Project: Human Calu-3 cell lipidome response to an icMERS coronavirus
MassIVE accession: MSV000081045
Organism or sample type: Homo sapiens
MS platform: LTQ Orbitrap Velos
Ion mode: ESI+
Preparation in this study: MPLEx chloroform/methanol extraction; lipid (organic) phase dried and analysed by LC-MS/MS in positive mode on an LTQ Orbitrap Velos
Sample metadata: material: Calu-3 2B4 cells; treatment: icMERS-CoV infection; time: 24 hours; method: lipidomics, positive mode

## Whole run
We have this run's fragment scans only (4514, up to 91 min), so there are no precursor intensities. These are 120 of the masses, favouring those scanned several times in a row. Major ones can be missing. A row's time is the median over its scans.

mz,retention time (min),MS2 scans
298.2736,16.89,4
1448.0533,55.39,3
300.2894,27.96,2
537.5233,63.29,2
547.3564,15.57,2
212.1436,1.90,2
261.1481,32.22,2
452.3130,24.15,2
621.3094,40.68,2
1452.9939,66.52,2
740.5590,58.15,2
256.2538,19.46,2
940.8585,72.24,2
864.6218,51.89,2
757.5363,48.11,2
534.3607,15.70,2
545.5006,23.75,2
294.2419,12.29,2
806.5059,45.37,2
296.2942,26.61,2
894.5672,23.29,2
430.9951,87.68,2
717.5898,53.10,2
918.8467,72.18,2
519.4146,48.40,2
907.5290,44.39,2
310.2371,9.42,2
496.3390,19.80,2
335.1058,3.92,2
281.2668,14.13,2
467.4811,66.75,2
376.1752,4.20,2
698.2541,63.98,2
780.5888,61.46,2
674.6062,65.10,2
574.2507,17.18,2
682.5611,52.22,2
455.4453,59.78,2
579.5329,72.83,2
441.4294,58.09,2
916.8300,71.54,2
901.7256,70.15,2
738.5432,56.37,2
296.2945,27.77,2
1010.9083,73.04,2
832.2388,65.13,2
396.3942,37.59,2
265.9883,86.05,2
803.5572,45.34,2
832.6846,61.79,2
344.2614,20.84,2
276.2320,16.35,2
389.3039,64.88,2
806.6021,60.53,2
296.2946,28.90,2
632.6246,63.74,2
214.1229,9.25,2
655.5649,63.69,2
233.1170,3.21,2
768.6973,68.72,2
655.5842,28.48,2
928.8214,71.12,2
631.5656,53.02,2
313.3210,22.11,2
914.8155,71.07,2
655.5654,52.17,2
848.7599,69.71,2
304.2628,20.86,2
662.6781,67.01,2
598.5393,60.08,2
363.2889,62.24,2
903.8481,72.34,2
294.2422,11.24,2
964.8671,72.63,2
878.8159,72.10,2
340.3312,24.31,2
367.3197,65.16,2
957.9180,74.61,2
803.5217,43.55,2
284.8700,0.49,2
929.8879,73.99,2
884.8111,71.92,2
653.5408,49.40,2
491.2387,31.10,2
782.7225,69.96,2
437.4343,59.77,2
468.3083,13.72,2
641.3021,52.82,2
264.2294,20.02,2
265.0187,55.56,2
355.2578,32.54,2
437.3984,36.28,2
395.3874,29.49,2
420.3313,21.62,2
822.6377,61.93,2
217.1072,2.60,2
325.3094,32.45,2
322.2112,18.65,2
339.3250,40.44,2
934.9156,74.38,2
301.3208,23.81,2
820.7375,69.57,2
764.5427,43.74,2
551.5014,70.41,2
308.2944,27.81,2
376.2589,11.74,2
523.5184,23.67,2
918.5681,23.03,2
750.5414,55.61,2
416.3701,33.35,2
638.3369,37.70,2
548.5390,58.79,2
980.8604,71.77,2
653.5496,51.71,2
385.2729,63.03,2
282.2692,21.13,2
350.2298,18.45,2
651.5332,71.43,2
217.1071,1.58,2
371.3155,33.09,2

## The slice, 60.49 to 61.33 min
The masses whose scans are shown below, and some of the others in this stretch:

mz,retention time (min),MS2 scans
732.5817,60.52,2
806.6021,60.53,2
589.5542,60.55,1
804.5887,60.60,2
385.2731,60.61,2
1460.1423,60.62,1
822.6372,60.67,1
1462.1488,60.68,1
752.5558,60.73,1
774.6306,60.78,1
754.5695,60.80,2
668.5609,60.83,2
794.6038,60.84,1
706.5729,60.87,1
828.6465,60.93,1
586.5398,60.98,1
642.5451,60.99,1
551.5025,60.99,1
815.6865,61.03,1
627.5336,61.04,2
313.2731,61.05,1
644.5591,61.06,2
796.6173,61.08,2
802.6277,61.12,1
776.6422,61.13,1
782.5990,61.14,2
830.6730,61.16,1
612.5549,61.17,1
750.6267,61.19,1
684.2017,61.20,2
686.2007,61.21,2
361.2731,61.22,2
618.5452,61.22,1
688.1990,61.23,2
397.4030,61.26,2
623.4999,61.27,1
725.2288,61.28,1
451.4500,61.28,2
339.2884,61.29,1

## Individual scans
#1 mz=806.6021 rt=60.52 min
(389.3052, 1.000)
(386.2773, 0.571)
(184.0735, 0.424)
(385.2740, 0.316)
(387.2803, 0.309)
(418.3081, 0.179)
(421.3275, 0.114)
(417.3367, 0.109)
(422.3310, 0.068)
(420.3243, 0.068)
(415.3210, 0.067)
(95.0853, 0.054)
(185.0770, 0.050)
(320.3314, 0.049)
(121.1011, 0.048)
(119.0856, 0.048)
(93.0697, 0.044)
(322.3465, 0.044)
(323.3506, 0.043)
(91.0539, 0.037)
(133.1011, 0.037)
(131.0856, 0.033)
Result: Best ion formula, uncertain: C47H85NO7P+.
Annotated peaks:
- 93.0697 = C7H9+
- 95.0853 = C7H11+
- 119.0856 = C9H11+
- 121.1011 = C9H13+
- 184.0735 = C5H15NO4P+
- 320.3314 = C22H42N+
- 322.3465 = C22H44N+
- 385.2740 = C25H37O3+
- 389.3052 = C25H41O3+
- 415.3210 = C27H43O3+
- 417.3367 = C27H45O3+
- 418.3081 = C22H45NO4P+

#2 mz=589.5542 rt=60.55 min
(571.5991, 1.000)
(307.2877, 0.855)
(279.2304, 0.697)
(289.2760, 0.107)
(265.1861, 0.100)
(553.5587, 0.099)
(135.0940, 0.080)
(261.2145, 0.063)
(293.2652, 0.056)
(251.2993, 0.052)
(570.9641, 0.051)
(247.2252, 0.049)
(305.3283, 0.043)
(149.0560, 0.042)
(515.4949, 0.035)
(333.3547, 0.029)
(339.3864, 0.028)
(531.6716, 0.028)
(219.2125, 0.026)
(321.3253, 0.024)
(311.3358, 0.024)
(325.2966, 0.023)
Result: Ion formula C39H73O3+; adduct and structure open. A better scan would help confirm this.

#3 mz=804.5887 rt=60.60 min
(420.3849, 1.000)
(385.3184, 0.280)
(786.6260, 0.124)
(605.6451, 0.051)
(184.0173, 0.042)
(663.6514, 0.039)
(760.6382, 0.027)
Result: Ion formula C47H83NO7P+; adduct and structure open. A better scan would help confirm this.
Annotated peaks:
- 420.3849 = C27H50NO2+

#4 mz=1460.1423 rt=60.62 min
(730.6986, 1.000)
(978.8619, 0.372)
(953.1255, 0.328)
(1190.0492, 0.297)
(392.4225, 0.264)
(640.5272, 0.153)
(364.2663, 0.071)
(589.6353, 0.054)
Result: Best ion formula, uncertain: C82H161N2O14P2+. Another ion of the same compound would help confirm this.

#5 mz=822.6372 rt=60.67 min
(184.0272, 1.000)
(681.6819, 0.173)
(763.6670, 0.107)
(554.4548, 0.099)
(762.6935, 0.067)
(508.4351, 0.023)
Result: Best ion formula, uncertain: C48H89NO7P+.

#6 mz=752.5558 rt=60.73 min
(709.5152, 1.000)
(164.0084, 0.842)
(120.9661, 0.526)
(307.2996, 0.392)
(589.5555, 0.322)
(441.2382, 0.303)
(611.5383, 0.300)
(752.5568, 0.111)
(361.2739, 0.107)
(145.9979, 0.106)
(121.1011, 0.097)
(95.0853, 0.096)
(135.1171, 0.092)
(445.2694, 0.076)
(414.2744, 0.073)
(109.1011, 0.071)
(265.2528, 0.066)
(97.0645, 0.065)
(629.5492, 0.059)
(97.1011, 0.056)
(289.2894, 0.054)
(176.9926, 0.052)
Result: Precursor loses C2H8NO4P to 611.5383. By mass alone: 135.1171 C10H15+, 121.1011 C9H13+, 109.1011 C8H13+, 97.1011 C7H13+, 95.0853 C7H11+. No confident formula. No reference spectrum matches.

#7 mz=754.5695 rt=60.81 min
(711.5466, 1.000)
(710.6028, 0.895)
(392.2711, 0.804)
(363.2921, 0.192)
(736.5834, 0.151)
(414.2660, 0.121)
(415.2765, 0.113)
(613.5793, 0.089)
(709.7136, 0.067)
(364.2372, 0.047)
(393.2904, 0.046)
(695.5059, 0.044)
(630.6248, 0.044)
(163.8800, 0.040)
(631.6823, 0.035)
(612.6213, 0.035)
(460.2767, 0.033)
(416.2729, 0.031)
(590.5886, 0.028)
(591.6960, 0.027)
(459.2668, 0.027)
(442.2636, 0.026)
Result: Best ion formula, uncertain: C43H81NO7P+. A better scan would help confirm this. Much of the strong signal is not assigned to this ion.

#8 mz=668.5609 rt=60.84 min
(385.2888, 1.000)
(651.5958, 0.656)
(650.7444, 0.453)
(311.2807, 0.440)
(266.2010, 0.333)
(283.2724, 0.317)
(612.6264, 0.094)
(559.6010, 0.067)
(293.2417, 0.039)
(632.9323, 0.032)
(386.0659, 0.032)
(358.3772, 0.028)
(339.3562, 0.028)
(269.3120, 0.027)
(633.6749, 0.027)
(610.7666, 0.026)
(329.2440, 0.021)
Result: Best ion formula, uncertain: C43H74NO4+. A better scan would help confirm this. Much of the strong signal is not assigned to this ion.

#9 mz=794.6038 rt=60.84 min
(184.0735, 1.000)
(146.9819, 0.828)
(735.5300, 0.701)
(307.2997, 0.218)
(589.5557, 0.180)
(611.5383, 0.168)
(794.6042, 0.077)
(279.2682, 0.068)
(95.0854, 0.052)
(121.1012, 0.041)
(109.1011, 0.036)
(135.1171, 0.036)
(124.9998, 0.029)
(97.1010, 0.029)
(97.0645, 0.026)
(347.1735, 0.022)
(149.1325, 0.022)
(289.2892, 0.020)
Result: Ion formula C44H86NNaO7P+; adduct and structure open.
Annotated peaks:
- 95.0854 = C7H11+
- 121.1012 = C9H13+
- 146.9819 = C2H5NaO4P+
- 279.2682 = C19H35O+
- 307.2997 = C21H39O+
- 735.5300 = C41H77NaO7P+ (loss of C3H9N)
- 794.6042 = precursor

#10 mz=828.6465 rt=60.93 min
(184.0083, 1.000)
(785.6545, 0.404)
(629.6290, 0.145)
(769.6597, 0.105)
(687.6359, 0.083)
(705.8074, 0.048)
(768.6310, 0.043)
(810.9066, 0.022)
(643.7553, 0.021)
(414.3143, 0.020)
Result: Best ion formula, uncertain: C47H91NO8P+.

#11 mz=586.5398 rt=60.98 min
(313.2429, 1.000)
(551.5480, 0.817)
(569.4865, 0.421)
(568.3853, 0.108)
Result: Ion formula C35H72NO5+; adduct and structure open. A better scan would help confirm this. Much of the strong signal is not assigned to this ion.

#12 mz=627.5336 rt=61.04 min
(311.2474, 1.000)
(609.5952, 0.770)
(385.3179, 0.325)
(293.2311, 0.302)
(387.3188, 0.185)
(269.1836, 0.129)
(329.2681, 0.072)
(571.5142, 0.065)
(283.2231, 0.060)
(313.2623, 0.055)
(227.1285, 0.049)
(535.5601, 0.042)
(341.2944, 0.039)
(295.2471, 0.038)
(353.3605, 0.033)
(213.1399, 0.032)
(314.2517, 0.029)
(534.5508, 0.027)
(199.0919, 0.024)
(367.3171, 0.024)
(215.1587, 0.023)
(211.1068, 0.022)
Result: Ion formula C41H71O4+; adduct and structure open. A better scan would help confirm this. Much of the strong signal is not assigned to this ion.

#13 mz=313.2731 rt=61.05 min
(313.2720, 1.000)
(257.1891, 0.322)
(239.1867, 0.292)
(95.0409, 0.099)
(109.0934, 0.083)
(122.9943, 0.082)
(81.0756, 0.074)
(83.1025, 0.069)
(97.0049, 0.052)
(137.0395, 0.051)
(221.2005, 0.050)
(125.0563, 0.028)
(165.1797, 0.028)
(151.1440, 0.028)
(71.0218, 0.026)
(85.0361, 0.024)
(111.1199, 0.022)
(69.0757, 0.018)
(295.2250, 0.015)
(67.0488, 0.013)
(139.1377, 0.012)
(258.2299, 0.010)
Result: Best ion formula, uncertain: C19H37O3+. A better scan would help confirm this.

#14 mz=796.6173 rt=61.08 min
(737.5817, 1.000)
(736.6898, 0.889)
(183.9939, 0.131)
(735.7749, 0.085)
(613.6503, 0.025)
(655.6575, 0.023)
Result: Best ion formula, uncertain: C44H88NNaO7P+. A better scan would help confirm this.

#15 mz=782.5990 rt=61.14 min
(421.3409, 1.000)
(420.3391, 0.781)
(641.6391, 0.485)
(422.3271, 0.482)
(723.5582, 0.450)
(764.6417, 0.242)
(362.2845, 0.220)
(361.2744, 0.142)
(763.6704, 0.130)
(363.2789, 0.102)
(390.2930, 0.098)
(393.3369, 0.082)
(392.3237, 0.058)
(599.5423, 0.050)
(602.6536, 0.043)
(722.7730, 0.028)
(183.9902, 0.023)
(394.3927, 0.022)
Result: Best ion formula, uncertain: C45H83NO7P+. What was isolated is the M+2 isotope of that ion.

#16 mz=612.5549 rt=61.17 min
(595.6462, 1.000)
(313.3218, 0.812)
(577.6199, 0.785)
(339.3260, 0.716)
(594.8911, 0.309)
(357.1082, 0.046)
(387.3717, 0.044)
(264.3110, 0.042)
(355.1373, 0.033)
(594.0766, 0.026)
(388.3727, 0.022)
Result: Best ion formula, uncertain: C37H74NO5+. A better scan would help confirm this. Much of the strong signal is not assigned to this ion.

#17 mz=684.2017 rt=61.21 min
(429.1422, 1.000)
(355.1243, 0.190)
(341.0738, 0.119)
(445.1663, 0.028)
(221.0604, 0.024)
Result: Likely siloxane background ion. A better scan would help confirm this.

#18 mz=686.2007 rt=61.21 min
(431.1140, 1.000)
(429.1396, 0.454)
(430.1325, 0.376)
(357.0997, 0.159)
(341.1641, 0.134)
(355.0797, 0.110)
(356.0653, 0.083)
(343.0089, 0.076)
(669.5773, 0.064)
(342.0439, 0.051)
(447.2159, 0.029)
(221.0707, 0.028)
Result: Likely siloxane background ion. A better scan would help confirm this.

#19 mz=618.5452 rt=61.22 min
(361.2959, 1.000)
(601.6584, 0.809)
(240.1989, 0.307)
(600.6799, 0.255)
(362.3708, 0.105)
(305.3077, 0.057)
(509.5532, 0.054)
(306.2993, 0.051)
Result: Ion formula C39H72NO4+; adduct and structure open. Another ion of the same compound would help confirm this.

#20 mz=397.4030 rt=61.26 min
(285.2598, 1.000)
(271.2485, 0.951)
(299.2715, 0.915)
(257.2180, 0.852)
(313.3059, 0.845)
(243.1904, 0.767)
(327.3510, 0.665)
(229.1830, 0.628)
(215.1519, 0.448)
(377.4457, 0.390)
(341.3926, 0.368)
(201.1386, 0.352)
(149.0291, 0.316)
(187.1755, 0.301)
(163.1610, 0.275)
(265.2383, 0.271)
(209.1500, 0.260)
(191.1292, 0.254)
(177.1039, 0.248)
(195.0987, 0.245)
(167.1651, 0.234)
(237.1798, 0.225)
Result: Best ion formula, uncertain: C26H53O2+. A better scan would help confirm this. Much of the strong signal is not assigned to this ion.

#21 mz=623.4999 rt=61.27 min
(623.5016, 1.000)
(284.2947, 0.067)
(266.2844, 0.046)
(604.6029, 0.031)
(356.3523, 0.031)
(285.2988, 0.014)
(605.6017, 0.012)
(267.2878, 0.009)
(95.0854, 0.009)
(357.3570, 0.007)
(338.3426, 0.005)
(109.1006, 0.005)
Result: Best ion formula, uncertain: C39H68NaO4+. Another ion of the same compound would help confirm this.

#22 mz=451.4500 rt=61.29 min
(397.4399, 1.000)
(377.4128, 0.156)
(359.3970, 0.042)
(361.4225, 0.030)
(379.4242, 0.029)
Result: Best ion formula, uncertain: C30H59O2+. Another ion of the same compound would help confirm this.
Annotated peaks:
- 377.4128 = C27H53+ (loss of C3H6O2)
- 397.4399 = C27H57O+ (loss of C3H2O)

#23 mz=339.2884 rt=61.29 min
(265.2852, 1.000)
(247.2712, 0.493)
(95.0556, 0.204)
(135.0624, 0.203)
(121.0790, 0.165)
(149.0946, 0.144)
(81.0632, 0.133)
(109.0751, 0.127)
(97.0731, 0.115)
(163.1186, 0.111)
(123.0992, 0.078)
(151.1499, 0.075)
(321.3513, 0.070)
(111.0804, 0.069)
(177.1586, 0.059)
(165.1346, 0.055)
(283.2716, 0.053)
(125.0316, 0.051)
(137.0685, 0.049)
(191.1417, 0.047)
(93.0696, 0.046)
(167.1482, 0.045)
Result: Ion formula C21H39O3+; adduct and structure open. A better scan would help confirm this.

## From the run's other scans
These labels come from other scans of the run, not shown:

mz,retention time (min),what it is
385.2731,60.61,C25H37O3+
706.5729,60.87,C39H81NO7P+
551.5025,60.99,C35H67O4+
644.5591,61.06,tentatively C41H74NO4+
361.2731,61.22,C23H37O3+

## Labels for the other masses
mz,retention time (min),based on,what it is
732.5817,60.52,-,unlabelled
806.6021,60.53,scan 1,tentatively C47H85NO7P+
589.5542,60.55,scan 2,probably C39H73O3+
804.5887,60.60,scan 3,probably C47H83NO7P+
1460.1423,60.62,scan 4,tentatively C82H161N2O14P2+
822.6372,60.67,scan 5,tentatively C48H89NO7P+
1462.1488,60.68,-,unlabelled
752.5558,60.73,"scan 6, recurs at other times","unlabelled (perhaps background, or a peak's tail)"
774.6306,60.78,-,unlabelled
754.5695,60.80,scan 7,tentatively C43H81NO7P+ (the spectrum may be mixed)
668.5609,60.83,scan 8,tentatively C43H74NO4+ (the spectrum may be mixed)
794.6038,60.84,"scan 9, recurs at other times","C44H86NNaO7P+ (perhaps background, or a peak's tail)"
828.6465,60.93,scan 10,tentatively C47H91NO8P+
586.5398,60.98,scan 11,probably C35H72NO5+ (the spectrum may be mixed)
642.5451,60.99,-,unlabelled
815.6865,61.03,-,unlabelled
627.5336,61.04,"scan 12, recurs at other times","probably C41H71O4+ (the spectrum may be mixed) (perhaps background, or a peak's tail)"
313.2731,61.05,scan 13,tentatively C19H37O3+
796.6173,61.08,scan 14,tentatively C44H88NNaO7P+
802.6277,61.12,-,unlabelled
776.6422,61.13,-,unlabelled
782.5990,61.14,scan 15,perhaps an isotope peak of C45H83NO7P+
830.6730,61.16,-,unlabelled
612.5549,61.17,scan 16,tentatively C37H74NO5+ (the spectrum may be mixed)
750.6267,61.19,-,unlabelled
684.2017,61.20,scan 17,probably a siloxane background ion
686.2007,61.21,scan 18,probably a siloxane background ion
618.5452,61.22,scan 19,probably C39H72NO4+
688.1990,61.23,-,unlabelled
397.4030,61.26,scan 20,tentatively C26H53O2+ (the spectrum may be mixed)
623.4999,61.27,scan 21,tentatively C39H68NaO4+
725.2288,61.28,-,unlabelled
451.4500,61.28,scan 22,tentatively C30H59O2+
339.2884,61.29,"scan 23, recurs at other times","probably C21H39O3+ (perhaps background, or a peak's tail)"